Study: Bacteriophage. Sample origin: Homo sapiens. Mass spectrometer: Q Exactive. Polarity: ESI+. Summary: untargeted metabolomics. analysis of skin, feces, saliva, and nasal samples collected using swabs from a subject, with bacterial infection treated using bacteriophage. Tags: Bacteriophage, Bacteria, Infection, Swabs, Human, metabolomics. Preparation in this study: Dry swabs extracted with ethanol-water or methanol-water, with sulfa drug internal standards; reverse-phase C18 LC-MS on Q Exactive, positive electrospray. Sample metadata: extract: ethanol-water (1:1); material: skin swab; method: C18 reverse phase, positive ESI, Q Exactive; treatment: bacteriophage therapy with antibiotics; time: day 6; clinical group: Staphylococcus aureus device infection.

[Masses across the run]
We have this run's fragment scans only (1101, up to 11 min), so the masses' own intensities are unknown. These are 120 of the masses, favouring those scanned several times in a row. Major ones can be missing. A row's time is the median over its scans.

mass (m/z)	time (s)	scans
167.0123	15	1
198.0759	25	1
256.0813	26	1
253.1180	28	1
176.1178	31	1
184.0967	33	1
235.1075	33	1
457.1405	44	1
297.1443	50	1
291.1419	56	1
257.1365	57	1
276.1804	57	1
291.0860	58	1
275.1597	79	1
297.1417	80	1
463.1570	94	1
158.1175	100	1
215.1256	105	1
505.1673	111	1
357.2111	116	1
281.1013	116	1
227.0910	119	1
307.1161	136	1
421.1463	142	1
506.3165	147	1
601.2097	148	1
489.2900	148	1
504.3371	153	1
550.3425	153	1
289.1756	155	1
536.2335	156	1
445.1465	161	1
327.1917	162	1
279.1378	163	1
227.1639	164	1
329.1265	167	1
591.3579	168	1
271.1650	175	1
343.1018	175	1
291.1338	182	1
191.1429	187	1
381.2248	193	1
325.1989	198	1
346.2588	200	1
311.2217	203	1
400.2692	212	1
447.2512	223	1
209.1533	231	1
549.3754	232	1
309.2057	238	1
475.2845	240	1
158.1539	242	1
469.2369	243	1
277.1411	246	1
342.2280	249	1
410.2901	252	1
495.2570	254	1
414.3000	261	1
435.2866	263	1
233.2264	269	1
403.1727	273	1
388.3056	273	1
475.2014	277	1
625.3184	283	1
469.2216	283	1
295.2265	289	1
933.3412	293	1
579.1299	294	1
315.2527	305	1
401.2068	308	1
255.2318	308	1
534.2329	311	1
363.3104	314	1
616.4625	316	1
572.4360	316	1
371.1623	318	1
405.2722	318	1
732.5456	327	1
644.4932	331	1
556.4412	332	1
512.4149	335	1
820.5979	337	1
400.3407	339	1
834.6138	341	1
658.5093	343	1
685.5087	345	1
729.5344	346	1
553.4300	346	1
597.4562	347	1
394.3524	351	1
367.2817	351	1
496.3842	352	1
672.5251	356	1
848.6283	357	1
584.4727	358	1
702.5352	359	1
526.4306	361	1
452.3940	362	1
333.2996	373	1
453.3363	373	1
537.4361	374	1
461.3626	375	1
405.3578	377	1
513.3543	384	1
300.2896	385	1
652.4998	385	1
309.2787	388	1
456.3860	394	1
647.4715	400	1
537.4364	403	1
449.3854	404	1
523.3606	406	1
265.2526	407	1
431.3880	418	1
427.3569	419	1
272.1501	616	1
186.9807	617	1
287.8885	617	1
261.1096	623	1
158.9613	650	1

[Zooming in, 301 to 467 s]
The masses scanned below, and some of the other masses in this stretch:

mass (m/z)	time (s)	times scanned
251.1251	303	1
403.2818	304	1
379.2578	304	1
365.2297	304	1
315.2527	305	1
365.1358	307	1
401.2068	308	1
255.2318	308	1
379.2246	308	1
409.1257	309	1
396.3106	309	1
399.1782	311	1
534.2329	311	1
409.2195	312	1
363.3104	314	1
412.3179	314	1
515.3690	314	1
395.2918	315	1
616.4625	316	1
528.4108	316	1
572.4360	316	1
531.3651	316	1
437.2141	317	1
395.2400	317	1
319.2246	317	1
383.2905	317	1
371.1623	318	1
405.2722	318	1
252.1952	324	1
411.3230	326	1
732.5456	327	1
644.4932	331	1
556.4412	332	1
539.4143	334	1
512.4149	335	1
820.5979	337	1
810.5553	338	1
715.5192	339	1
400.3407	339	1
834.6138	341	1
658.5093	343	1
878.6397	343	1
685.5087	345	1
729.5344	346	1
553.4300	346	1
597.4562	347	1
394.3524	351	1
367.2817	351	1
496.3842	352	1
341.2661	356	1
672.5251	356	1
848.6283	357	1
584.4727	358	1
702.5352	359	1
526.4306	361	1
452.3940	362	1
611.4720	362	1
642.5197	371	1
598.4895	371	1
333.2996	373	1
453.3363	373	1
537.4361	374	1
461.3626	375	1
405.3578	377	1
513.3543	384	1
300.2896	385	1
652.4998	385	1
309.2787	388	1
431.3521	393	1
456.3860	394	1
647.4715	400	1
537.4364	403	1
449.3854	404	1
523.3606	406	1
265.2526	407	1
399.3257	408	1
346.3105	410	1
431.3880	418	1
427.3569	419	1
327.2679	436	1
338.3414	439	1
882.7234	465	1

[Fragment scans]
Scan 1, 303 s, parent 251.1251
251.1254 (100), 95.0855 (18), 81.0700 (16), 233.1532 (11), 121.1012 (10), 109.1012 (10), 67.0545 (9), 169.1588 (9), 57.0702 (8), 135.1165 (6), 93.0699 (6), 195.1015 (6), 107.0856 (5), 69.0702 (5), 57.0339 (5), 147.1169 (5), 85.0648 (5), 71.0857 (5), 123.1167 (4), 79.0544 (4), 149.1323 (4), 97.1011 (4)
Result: C12H20NaO4+; most likely C12H20O4 as [M+Na]+. No structure assigned. Confidence 0.89.
Peak formulas, by exact mass:
- 57.0339 = C3H5O+
- 57.0702 = C4H9+
- 67.0545 = C5H7+
- 69.0702 = C5H9+
- 71.0857 = C5H11+
- 79.0544 = C6H7+
- 81.0700 = C6H9+
- 85.0648 = C5H9O+
- 93.0699 = C7H9+
- 95.0855 = C7H11+
- 97.1011 = C7H13+
- 107.0856 = C8H11+
- 109.1012 = C8H13+
- 121.1012 = C9H13+
- 123.1167 = C9H15+
- 135.1165 = C10H15+
- 147.1169 = C11H15+
- 149.1323 = C11H17+
- 195.1015 = C11H15O3+
- 251.1254 = C12H20NaO4+ (precursor)

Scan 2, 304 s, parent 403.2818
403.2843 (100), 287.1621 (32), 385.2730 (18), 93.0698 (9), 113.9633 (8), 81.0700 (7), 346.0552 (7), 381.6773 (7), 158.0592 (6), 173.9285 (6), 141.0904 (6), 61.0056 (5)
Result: Ion formula probably C20H39N2O6+. This scan alone may not settle the call.

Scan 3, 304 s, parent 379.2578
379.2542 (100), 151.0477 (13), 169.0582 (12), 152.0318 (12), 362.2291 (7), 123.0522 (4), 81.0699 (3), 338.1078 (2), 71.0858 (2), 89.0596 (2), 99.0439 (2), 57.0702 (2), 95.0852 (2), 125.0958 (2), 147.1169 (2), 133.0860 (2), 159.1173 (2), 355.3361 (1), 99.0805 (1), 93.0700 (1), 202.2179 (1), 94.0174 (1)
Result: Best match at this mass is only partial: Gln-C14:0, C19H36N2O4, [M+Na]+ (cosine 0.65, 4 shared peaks). No confident formula. Low-mass fragments fit 159.1173 C12H15+, 147.1169 C11H15+, 133.0860 C6H13O3+, 125.0958 C8H13O+, 99.0805 C6H11O+, 99.0439 C5H7O2+, 95.0852 C7H11+, 93.0700 C7H9+, 89.0596 C4H9O2+, 81.0699 C6H9+, 71.0858 C5H11+, 57.0702 C4H9+.

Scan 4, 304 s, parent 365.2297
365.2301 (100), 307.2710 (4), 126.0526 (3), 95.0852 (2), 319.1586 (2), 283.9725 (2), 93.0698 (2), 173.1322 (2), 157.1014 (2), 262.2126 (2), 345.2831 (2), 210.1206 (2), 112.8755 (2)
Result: Ion formula probably C19H34NaO5+. This scan alone may not settle the call.

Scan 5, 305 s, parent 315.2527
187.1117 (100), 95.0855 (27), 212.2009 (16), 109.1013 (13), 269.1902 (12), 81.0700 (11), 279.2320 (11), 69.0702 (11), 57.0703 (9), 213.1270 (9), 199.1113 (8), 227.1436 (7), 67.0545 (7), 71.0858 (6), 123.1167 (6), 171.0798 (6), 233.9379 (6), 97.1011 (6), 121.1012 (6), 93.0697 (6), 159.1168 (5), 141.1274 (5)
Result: C18H35O4+; most likely C18H34O4 as [M+H]+. No structure assigned.

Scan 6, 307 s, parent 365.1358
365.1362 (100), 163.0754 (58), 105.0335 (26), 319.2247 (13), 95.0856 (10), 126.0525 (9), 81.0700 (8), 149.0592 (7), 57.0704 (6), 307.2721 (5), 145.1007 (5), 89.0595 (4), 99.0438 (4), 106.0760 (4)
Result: [M+Na]+ of C20H22O5; best candidate, uncertain: Di(propylene glycol) dibenzoate, CC(COCC(C)OC(=O)c1ccccc1)OC(=O)c1ccccc1. Confidence 0.53.
Chance of each structure for C20H22O5 [M+Na]+:
- Di(propylene glycol) dibenzoate, CC(COCC(C)OC(=O)c1ccccc1)OC(=O)c1ccccc1: 53%
- 3-(3-benzoyloxypropoxy)propyl benzoate, O=C(OCCCOCCCOC(=O)c1ccccc1)c1ccccc1: 7%
- not listed: 40%
Peak formulas, by exact mass:
- 57.0704 = C4H9+
- 81.0700 = C6H9+
- 95.0856 = C7H11+
- 99.0438 = C5H7O2+
- 105.0335 = C7H5O+
- 145.1007 = C11H13+
- 149.0592 = C9H9O2+
- 163.0754 = C10H11O2+
- 365.1362 = C20H22NaO5+ (precursor)

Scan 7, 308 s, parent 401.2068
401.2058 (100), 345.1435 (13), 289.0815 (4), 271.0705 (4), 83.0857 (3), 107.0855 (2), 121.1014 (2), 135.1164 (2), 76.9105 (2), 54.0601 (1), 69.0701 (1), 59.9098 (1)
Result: Ion formula probably C22H29N2O5+. Another ion of the same compound would help confirm this. Confidence 0.64.
Peak formulas, by exact mass:
- 69.0701 = C5H9+
- 83.0857 = C6H11+
- 107.0855 = C8H11+
- 121.1014 = C9H13+
- 135.1164 = C10H15+
- 271.0705 = C14H11N2O4+
- 289.0815 = C14H13N2O5+
- 345.1435 = C18H21N2O5+ (C4H8 lost)
- 401.2058 = C22H29N2O5+ (precursor)

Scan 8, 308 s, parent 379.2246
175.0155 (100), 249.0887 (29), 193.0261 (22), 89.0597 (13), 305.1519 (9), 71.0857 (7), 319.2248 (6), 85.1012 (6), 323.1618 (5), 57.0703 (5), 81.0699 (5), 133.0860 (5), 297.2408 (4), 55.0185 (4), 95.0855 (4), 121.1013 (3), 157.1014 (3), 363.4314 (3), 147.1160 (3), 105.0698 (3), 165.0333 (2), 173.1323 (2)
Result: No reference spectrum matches. Tentative formulas, best first: C18H36O6P+, score 0.15. Low-mass fragments fit 89.0597 C4H9O2+, 85.1012 C6H13+, 71.0857 C5H11+.

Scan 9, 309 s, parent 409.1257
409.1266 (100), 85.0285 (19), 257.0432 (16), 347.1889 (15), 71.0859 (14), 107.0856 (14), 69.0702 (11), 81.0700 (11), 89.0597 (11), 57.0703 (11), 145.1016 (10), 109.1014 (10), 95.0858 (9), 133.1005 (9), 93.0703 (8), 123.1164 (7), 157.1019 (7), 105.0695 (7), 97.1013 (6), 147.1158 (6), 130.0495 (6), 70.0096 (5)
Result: Ion formula probably C21H22NaO7+. This scan alone may not settle the call. Confidence 0.80.
Peak formulas, by exact mass:
- 57.0703 = C4H9+
- 69.0702 = C5H9+
- 71.0859 = C5H11+
- 81.0700 = C6H9+
- 85.0285 = C4H5O2+
- 89.0597 = C4H9O2+
- 93.0703 = C7H9+
- 95.0858 = C7H11+
- 97.1013 = C7H13+
- 105.0695 = C8H9+
- 107.0856 = C8H11+
- 109.1014 = C8H13+
- 123.1164 = C9H15+
- 133.1005 = C10H13+
- 145.1016 = C11H13+
- 157.1019 = C12H13+
- 409.1266 = C21H22NaO7+ (precursor)

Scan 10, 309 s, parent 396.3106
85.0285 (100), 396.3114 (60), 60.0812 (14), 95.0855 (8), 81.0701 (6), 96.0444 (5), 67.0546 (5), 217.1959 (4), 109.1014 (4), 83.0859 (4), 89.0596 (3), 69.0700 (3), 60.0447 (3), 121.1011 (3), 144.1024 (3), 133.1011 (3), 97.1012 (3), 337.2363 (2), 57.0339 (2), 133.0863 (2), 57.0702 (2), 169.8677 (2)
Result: CAR 16:2, C23H41NO4, [M+H]+; acylcarnitine by its class-specific fragments.
Peak formulas, by exact mass:
- 60.0812 = C3H10N+
- 67.0546 = C5H7+
- 81.0701 = C6H9+
- 83.0859 = C6H11+
- 85.0285 = C4H5O2+
- 95.0855 = C7H11+
- 96.0444 = C5H6NO+
- 109.1014 = C8H13+
- 217.1959 = C16H25+
- 396.3114 = C23H42NO4+ (precursor)

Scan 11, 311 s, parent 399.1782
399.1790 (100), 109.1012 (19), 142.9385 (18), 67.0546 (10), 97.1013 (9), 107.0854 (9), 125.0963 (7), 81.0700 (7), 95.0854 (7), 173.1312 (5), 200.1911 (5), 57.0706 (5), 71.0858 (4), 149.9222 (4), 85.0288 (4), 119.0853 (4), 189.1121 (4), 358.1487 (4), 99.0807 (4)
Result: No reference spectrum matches. No confident formula. Low-mass fragments fit 125.0963 C8H13O+, 119.0853 C9H11+, 109.1012 C8H13+, 107.0854 C8H11+, 99.0807 C6H11O+, 97.1013 C7H13+, 95.0854 C7H11+, 85.0288 C4H5O2+, 81.0700 C6H9+, 71.0858 C5H11+, 67.0546 C5H7+.

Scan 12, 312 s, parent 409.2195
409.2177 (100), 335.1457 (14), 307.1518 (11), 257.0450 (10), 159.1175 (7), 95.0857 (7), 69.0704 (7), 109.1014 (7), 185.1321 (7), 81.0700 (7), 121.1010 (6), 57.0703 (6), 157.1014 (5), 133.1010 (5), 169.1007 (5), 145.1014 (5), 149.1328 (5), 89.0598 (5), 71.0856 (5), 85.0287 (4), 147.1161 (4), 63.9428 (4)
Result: C20H34NaO7+; most likely C20H34O7 as [M+Na]+. No structure assigned. Confidence 0.88.
Peak formulas, by exact mass:
- 57.0703 = C4H9+
- 69.0704 = C5H9+
- 71.0856 = C5H11+
- 81.0700 = C6H9+
- 85.0287 = C4H5O2+
- 89.0598 = C4H9O2+
- 95.0857 = C7H11+
- 109.1014 = C8H13+
- 121.1010 = C9H13+
- 133.1010 = C10H13+
- 145.1014 = C11H13+
- 147.1161 = C11H15+
- 149.1328 = C11H17+
- 157.1014 = C12H13+
- 159.1175 = C12H15+
- 169.1007 = C13H13+
- 185.1321 = C14H17+
- 307.1518 = C15H24NaO5+
- 335.1457 = C16H24NaO6+ (C4H10O lost)
- 409.2177 = C20H34NaO7+ (precursor)

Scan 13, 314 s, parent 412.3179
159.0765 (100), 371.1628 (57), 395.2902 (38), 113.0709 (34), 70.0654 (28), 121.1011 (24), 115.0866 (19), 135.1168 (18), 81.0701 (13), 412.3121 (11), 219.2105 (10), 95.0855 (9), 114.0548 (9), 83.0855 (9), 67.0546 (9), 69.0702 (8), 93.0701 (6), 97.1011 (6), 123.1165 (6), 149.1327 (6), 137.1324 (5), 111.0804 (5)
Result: Tentatively the lipid FA 16:1 amide of citrulline (C22H41N3O4, [M+H]+). Confidence 0.68.
Peak formulas, by exact mass:
- 67.0546 = C5H7+
- 69.0702 = C5H9+
- 70.0654 = C4H8N+
- 81.0701 = C6H9+
- 83.0855 = C6H11+
- 93.0701 = C7H9+
- 95.0855 = C7H11+
- 97.1011 = C7H13+
- 111.0804 = C7H11O+
- 113.0709 = C5H9N2O+
- 114.0548 = C5H8NO2+
- 115.0866 = C5H11N2O+
- 121.1011 = C9H13+
- 123.1165 = C9H15+
- 135.1168 = C10H15+
- 137.1324 = C10H17+
- 149.1327 = C11H17+
- 159.0765 = C6H11N2O3+
- 219.2105 = C16H27+
- 395.2902 = C22H39N2O4+ (NH3 lost)
- 412.3121 = C22H42N3O4+ (precursor)

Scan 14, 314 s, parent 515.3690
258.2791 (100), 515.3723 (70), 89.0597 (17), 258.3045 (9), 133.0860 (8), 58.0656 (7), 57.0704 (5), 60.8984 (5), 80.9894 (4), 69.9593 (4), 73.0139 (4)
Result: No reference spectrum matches. Tentative formulas, best first: C27H51N2O7+, score 0.66. Assuming C27H51N2O7+: assigned ions: 258.2791 C16H36NO+, 58.0656 C3H8N+, 57.0704 C4H9+.

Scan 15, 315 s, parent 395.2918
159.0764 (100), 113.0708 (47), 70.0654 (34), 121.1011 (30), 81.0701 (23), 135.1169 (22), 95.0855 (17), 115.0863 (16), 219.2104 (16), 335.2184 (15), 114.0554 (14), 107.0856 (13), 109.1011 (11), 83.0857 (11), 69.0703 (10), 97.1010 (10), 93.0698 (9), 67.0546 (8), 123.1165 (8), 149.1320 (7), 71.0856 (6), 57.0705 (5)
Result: Elutes with scan 13, and together they fit one molecule, C22H41N3O4, as [M+H]+ there and [M+H-NH3]+ here. Going by this scan only: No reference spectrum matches. No confident formula. Low-mass fragments fit 159.0764 C6H11N2O3+, 149.1320 C11H17+, 135.1169 C10H15+, 123.1165 C9H15+, 121.1011 C9H13+, 115.0863 C5H11N2O+, 114.0554 C5H8NO2+, 113.0708 C5H9N2O+, 109.1011 C8H13+, 107.0856 C8H11+, 97.1010 C7H13+, 95.0855 C7H11+, 93.0698 C7H9+, 83.0857 C6H11+, 81.0701 C6H9+, 71.0856 C5H11+, 70.0654 C4H8N+, 69.0703 C5H9+, 67.0546 C5H7+.

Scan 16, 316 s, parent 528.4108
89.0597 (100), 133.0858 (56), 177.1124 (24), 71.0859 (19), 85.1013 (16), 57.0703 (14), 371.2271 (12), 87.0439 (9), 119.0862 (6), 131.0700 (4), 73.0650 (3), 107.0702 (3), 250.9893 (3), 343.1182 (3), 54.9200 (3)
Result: Tentatively CCCCCCCCCCOCCOCCOCCOCCOCCOCCOCCOCCO or a related isomer (C26H54O9, [M+NH4]+). Confidence 0.70.
Peak formulas, by exact mass:
- 57.0703 = C4H9+
- 71.0859 = C5H11+
- 85.1013 = C6H13+
- 87.0439 = C4H7O2+
- 89.0597 = C4H9O2+
- 119.0862 = C9H11+
- 133.0858 = C6H13O3+
- 177.1124 = C8H17O4+
- 371.2271 = C16H35O9+

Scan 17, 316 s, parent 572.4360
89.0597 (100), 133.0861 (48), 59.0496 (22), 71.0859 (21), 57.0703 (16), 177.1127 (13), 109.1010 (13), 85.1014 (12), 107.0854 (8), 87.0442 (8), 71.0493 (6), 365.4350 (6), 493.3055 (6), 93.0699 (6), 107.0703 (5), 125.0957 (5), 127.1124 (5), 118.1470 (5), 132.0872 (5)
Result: C28H62NO10+; most likely C28H58O10 as [M+NH4]+. No structure assigned. Confidence 0.94.
Chance of each structure for C28H58O10 [M+NH4]+:
- CCCCCCCCCCOCCOCCOCCOCCOCCOCCOCCOCCOCCO: 53%
- CC(C)CCCCCCCOCCOCCOCCOCCOCCOCCOCCOCCOCCO: 4%
- not listed: 43%
Peak formulas, by exact mass:
- 57.0703 = C4H9+
- 59.0496 = C3H7O+
- 71.0493 = C4H7O+
- 71.0859 = C5H11+
- 85.1014 = C6H13+
- 87.0442 = C4H7O2+
- 89.0597 = C4H9O2+
- 93.0699 = C7H9+
- 107.0703 = C4H11O3+
- 107.0854 = C8H11+
- 109.1010 = C8H13+
- 125.0957 = C8H13O+
- 127.1124 = C8H15O+
- 133.0861 = C6H13O3+
- 177.1127 = C8H17O4+

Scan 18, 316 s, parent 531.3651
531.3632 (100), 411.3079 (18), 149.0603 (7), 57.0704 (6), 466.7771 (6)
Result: The ion is C30H52NaO6+. Confidence 0.91.
Peak formulas, by exact mass:
- 57.0704 = C4H9+
- 149.0603 = C9H9O2+
- 411.3079 = C22H44NaO5+
- 531.3632 = C30H52NaO6+ (precursor)

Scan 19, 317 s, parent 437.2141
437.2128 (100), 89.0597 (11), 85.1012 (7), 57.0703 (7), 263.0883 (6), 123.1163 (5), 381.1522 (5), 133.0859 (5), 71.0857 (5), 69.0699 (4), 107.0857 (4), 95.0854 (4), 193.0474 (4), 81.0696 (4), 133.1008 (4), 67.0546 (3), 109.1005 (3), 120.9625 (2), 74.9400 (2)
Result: Ion formula probably C21H34NaO8+. This scan alone may not settle the call. Confidence 0.69.
Peak formulas, by exact mass:
- 57.0703 = C4H9+
- 67.0546 = C5H7+
- 69.0699 = C5H9+
- 71.0857 = C5H11+
- 81.0696 = C6H9+
- 85.1012 = C6H13+
- 89.0597 = C4H9O2+
- 95.0854 = C7H11+
- 107.0857 = C8H11+
- 109.1005 = C8H13+
- 123.1163 = C9H15+
- 133.0859 = C6H13O3+
- 133.1008 = C10H13+
- 193.0474 = C8H10NaO4+
- 263.0883 = C12H16NaO5+
- 381.1522 = C17H26NaO8+ (C4H8 lost)
- 437.2128 = C21H34NaO8+ (precursor)

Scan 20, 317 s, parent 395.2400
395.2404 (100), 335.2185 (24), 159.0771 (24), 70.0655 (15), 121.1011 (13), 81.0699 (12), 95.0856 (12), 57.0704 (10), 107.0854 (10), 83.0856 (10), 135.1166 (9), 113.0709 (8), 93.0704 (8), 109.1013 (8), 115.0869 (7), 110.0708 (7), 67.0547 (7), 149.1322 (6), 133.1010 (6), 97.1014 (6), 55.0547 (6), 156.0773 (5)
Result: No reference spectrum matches. No confident formula. Mass differences fit C2H4O2 to 335.2185. Low-mass fragments fit 149.1322 C11H17+, 135.1166 C10H15+, 133.1010 C10H13+, 121.1011 C9H13+, 115.0869 C5H11N2O+, 113.0709 C5H9N2O+, 110.0708 C5H8N3+, 109.1013 C8H13+, 107.0854 C8H11+, 97.1014 C7H13+, 95.0856 C7H11+, 93.0704 C7H9+, 83.0856 C6H11+, 81.0699 C6H9+, 70.0655 C4H8N+, 67.0547 C5H7+, 57.0704 C4H9+, 55.0547 C4H7+.

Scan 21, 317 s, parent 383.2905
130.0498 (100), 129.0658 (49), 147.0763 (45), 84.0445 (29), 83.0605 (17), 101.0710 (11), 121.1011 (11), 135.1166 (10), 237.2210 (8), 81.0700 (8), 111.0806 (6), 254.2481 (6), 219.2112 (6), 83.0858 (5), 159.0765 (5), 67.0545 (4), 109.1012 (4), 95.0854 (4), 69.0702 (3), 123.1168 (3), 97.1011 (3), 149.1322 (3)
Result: Tentatively the lipid FA 16:1 amide of glutamine (C21H38N2O4, [M+H]+). Confidence 0.58.
Peak formulas, by exact mass:
- 67.0545 = C5H7+
- 81.0700 = C6H9+
- 83.0605 = C4H7N2+
- 83.0858 = C6H11+
- 84.0445 = C4H6NO+
- 101.0710 = C4H9N2O+
- 109.1012 = C8H13+
- 111.0806 = C7H11O+
- 121.1011 = C9H13+
- 129.0658 = C5H9N2O2+
- 130.0498 = C5H8NO3+
- 135.1166 = C10H15+
- 147.0763 = C5H11N2O3+
- 159.0765 = C6H11N2O3+
- 219.2112 = C16H27+
- 237.2210 = C16H29O+
- 254.2481 = C16H32NO+

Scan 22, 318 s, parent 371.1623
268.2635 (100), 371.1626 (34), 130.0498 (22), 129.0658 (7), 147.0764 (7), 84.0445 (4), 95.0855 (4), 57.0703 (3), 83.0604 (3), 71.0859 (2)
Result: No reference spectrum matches. No confident formula. Low-mass fragments fit 147.0764 C5H11N2O3+, 130.0498 C5H8NO3+, 129.0658 C5H9N2O2+.

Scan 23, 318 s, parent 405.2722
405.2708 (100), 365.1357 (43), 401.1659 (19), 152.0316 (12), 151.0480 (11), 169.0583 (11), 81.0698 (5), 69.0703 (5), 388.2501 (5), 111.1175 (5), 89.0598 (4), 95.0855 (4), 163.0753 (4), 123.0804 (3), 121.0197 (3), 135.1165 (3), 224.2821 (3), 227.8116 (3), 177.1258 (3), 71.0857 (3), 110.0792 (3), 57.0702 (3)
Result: Elutes with scan 21, and together they fit one molecule, C21H38N2O4, as [M+H]+ there and [M+Na]+ here. The ion is then C21H38N2NaO4+.

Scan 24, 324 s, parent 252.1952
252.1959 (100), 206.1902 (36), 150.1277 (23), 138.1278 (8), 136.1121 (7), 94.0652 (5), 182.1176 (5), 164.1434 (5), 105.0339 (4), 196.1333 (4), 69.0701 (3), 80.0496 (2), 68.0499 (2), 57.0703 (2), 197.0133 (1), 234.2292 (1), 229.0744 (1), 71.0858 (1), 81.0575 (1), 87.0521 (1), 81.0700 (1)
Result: The ion is C15H26NO2+. Confidence 1.00.
Peak formulas, by exact mass:
- 57.0703 = C4H9+
- 68.0499 = C4H6N+
- 69.0701 = C5H9+
- 80.0496 = C5H6N+
- 94.0652 = C6H8N+
- 105.0339 = C7H5O+
- 136.1121 = C9H14N+
- 138.1278 = C9H16N+
- 150.1277 = C10H16N+
- 164.1434 = C11H18N+ (C4H8O2 lost)
- 182.1176 = C10H16NO2+ (C5H10 lost)
- 196.1333 = C11H18NO2+ (C4H8 lost)
- 206.1902 = C14H24N+ (CH2O2 lost)
- 252.1959 = C15H26NO2+ (precursor)

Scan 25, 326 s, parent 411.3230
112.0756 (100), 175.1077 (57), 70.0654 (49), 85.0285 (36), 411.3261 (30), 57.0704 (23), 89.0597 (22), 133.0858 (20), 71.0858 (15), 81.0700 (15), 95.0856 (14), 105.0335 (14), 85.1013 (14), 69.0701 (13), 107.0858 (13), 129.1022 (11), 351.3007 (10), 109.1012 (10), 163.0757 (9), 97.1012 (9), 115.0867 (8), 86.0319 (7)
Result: Best formula C23H42N2O4 as [M+H]+; not identified further.
Peak formulas, by exact mass:
- 57.0704 = C4H9+
- 69.0701 = C5H9+
- 70.0654 = C4H8N+
- 71.0858 = C5H11+
- 81.0700 = C6H9+
- 85.0285 = C4H5O2+
- 85.1013 = C6H13+
- 95.0856 = C7H11+
- 97.1012 = C7H13+
- 105.0335 = C7H5O+
- 107.0858 = C8H11+
- 109.1012 = C8H13+
- 112.0756 = C6H10NO+
- 115.0867 = C5H11N2O+
- 129.1022 = C6H13N2O+
- 163.0757 = C10H11O2+
- 175.1077 = C7H15N2O3+
- 351.3007 = C21H39N2O2+ (C2H4O2 lost)
- 411.3261 = C23H43N2O4+ (precursor)

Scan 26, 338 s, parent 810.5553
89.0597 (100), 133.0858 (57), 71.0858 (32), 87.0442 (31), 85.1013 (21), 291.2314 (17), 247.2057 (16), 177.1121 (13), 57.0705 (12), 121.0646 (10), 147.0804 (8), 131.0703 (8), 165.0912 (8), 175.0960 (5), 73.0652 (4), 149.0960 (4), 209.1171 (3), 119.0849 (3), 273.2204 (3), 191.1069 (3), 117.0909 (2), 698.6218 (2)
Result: C41H80NO14+; most likely C41H76O14 as [M+NH4]+. No structure assigned. Confidence 0.93.
Chance of each structure for C41H76O14 [M+NH4]+:
- CCCCCCCCCc1ccc(OCCOCCOCCOCCOCCOCCOCCOCCOCCOCCOCCOCCOCCO)cc1: 46%
- CCCCCCC(C)(C)c1ccc(OCCOCCOCCOCCOCCOCCOCCOCCOCCOCCOCCOCCOCCO)cc1: 7%
- CCC(C)CCC(CC)c1ccc(OCCOCCOCCOCCOCCOCCOCCOCCOCCOCCOCCOCCOCCO)cc1: 5%
- CCCCCC(C)(CC)c1ccc(OCCOCCOCCOCCOCCOCCOCCOCCOCCOCCOCCOCCOCCO)cc1: 4%
- not listed: 38%
Peak formulas, by exact mass:
- 57.0705 = C4H9+
- 71.0858 = C5H11+
- 85.1013 = C6H13+
- 87.0442 = C4H7O2+
- 89.0597 = C4H9O2+
- 121.0646 = C8H9O+
- 131.0703 = C6H11O3+
- 133.0858 = C6H13O3+
- 147.0804 = C10H11O+
- 165.0912 = C10H13O2+
- 175.0960 = C8H15O4+
- 177.1121 = C8H17O4+
- 247.2057 = C17H27O+
- 291.2314 = C19H31O2+

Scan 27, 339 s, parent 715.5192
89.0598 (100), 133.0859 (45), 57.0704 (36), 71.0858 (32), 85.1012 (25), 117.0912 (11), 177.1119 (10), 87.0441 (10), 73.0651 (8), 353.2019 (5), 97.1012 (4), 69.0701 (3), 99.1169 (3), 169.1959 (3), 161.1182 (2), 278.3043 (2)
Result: The ion is C36H75O13+. Confidence 0.97.
Peak formulas, by exact mass:
- 57.0704 = C4H9+
- 71.0858 = C5H11+
- 73.0651 = C4H9O+
- 85.1012 = C6H13+
- 87.0441 = C4H7O2+
- 89.0598 = C4H9O2+
- 97.1012 = C7H13+
- 117.0912 = C6H13O2+
- 133.0859 = C6H13O3+
- 177.1119 = C8H17O4+

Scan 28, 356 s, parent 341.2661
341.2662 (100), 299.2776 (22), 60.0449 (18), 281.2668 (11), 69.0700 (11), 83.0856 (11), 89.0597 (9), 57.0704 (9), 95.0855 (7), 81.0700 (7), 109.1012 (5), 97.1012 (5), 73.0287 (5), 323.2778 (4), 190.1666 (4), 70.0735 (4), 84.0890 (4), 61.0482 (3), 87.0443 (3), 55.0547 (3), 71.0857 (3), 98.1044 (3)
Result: The ion is C18H38NaO4+. Another ion of the same compound would help confirm this.

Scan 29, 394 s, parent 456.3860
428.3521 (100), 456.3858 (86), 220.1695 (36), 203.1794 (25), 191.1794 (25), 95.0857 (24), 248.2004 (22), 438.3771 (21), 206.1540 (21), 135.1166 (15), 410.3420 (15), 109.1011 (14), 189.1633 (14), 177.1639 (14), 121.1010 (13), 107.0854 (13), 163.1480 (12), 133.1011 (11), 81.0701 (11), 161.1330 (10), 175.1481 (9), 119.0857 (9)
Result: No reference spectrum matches. No confident formula. Low-mass fragments fit 163.1480 C12H19+, 161.1330 C12H17+, 135.1166 C10H15+, 133.1011 C10H13+, 121.1010 C9H13+, 119.0857 C9H11+, 109.1011 C8H13+, 107.0854 C8H11+, 95.0857 C7H11+, 81.0701 C6H9+.

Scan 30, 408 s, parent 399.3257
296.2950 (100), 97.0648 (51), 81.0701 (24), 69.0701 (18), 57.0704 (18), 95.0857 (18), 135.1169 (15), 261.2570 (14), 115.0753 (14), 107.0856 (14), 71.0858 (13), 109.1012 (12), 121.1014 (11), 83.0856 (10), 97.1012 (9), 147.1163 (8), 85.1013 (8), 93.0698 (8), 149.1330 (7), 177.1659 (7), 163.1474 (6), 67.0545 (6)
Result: The ion is C27H43O2+. Confidence 0.93.
Chance of each structure for C27H42O2 [M+H]+:
- Cholest-4-ene-3,6-dione, (8x,9x,14x)-, CC(C)CCCC(C)C1CCC2C3CC(=O)C4=CC(=O)CCC4(C)C3CCC12C: 7%
- CC(C)CCCC(C)C1CCC2C3CC=C4C(=O)C(O)=CCC4(C)C3CCC12C: 5%
- 7-Oxo-cholestenone, CC(C)CCCC(C)C1CCC2C3C(=O)C=C4CC(=O)CCC4(C)C3CCC12C: 5%
- CC(C)CCCC(C)C1CCC2C3CCC45OC4C(=O)C=CC5(C)C3CCC12C: 4%
- not listed: 79%
Peak formulas, by exact mass:
- 57.0704 = C4H9+
- 67.0545 = C5H7+
- 69.0701 = C5H9+
- 71.0858 = C5H11+
- 81.0701 = C6H9+
- 83.0856 = C6H11+
- 85.1013 = C6H13+
- 93.0698 = C7H9+
- 95.0857 = C7H11+
- 97.0648 = C6H9O+
- 97.1012 = C7H13+
- 107.0856 = C8H11+
- 109.1012 = C8H13+
- 115.0753 = C6H11O2+
- 121.1014 = C9H13+
- 135.1169 = C10H15+
- 147.1163 = C11H15+
- 149.1330 = C11H17+
- 163.1474 = C12H19+
- 261.2570 = C19H33+

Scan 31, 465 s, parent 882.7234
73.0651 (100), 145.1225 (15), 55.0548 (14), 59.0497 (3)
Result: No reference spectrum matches. No confident formula. Low-mass fragments fit 145.1225 C8H17O2+, 73.0651 C4H9O+, 55.0548 C4H7+.

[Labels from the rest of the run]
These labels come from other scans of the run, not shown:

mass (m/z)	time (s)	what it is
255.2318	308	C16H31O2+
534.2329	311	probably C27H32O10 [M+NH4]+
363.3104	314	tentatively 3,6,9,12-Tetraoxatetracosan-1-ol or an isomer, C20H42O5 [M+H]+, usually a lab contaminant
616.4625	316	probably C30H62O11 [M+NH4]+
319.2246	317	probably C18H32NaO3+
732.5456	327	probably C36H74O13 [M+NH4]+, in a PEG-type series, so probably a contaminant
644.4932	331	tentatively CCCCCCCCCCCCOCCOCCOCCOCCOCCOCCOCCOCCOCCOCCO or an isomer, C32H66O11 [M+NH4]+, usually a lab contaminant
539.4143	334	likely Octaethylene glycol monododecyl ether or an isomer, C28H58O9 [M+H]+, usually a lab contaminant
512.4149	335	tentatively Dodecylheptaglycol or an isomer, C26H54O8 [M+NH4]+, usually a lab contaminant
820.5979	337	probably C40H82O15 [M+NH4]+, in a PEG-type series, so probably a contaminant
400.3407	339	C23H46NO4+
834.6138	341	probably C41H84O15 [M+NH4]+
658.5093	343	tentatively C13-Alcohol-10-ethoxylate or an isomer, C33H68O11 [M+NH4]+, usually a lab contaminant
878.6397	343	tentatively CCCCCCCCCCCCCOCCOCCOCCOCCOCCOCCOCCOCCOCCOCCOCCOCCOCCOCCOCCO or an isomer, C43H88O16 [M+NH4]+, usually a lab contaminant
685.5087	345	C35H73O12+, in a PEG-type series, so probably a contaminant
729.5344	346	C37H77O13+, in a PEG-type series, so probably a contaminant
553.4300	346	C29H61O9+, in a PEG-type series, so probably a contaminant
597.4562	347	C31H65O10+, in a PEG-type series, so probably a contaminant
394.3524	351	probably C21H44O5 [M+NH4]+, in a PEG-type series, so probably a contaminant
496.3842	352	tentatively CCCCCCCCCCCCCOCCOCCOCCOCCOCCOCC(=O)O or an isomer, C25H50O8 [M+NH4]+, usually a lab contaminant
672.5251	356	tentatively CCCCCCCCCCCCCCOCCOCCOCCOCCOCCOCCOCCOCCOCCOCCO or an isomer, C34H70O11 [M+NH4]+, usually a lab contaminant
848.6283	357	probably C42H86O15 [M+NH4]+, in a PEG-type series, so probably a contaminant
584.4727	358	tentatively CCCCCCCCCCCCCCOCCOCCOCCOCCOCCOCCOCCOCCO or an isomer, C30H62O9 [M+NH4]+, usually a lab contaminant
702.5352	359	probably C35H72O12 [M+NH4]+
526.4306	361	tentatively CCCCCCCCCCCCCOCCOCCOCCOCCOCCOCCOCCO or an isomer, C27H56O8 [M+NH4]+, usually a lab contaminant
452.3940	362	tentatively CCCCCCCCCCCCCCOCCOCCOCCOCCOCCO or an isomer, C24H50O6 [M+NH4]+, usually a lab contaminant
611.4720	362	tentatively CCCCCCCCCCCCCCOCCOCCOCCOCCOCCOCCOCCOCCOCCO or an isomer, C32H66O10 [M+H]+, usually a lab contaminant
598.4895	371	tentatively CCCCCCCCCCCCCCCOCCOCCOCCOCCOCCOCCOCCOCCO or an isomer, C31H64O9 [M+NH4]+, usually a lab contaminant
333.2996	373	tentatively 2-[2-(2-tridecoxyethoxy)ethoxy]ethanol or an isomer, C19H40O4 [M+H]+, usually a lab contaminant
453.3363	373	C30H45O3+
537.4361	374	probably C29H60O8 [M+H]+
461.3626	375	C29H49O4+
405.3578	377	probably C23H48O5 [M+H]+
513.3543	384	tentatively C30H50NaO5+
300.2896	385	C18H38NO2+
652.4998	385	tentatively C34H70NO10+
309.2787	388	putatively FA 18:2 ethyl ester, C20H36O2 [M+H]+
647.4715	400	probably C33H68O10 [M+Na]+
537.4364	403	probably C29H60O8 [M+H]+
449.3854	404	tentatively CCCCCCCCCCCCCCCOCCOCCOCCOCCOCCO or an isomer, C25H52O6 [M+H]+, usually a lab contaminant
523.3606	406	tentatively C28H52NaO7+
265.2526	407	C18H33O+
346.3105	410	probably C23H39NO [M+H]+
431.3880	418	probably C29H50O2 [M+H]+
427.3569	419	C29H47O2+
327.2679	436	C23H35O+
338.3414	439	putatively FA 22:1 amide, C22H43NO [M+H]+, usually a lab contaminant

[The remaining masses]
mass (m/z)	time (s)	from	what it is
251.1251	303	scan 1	probably C12H20O4 [M+Na]+
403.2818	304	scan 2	tentatively C20H39N2O6+
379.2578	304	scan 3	unknown
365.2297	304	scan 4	tentatively C19H34NaO5+
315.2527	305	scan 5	probably C18H34O4 [M+H]+
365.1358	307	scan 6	tentatively Di(propylene glycol) dibenzoate, C20H22O5 [M+Na]+, usually a lab contaminant
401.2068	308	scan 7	tentatively C22H29N2O5+
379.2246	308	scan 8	unknown
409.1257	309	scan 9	tentatively C21H22NaO7+
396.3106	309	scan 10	CAR 16:2, C23H41NO4 [M+H]+
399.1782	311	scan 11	unknown
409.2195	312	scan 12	probably C20H34O7 [M+Na]+
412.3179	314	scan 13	tentatively FA 16:1 amide of citrulline, C22H41N3O4 [M+H]+
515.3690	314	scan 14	unknown
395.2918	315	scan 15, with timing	probably [M+H-NH3]+ of the molecule that gives 412.3179 (tentatively FA 16:1 amide of citrulline)
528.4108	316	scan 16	tentatively CCCCCCCCCCOCCOCCOCCOCCOCCOCCOCCOCCO or an isomer, C26H54O9 [M+NH4]+, usually a lab contaminant
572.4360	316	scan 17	probably C28H58O10 [M+NH4]+
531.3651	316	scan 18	C30H52NaO6+
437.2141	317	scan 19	tentatively C21H34NaO8+
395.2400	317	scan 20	unknown
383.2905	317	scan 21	tentatively FA 16:1 amide of glutamine, C21H38N2O4 [M+H]+
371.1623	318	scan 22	unknown
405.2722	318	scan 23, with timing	probably [M+Na]+ of the molecule that gives 383.2905 (tentatively FA 16:1 amide of glutamine)
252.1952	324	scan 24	C15H26NO2+
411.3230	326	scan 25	probably C23H42N2O4 [M+H]+
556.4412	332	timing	probably [M+NH4]+ of the molecule that gives 539.4143 (likely Octaethylene glycol monododecyl ether or an isomer), usually a lab contaminant
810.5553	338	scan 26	probably C41H76O14 [M+NH4]+
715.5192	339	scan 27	C36H75O13+
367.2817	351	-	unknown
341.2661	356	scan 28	probably C18H38NaO4+
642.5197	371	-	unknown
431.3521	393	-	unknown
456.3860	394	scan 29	unknown
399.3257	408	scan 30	C27H43O2+
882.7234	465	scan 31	unknown

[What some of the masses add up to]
- At 314 s, 2 masses probably come from one molecule, tentatively FA 16:1 amide of citrulline (C22H41N3O4): 412.3179 [M+H]+ and 395.2918 [M+H-NH3]+.
- At 317 s, 2 masses probably come from one molecule, tentatively FA 16:1 amide of glutamine (C21H38N2O4): 383.2905 [M+H]+ and 405.2722 [M+Na]+.
- At 334 s, 2 masses probably come from one molecule, likely Octaethylene glycol monododecyl ether or an isomer (C28H58O9), usually a lab contaminant: 539.4143 [M+H]+ and 556.4412 [M+NH4]+.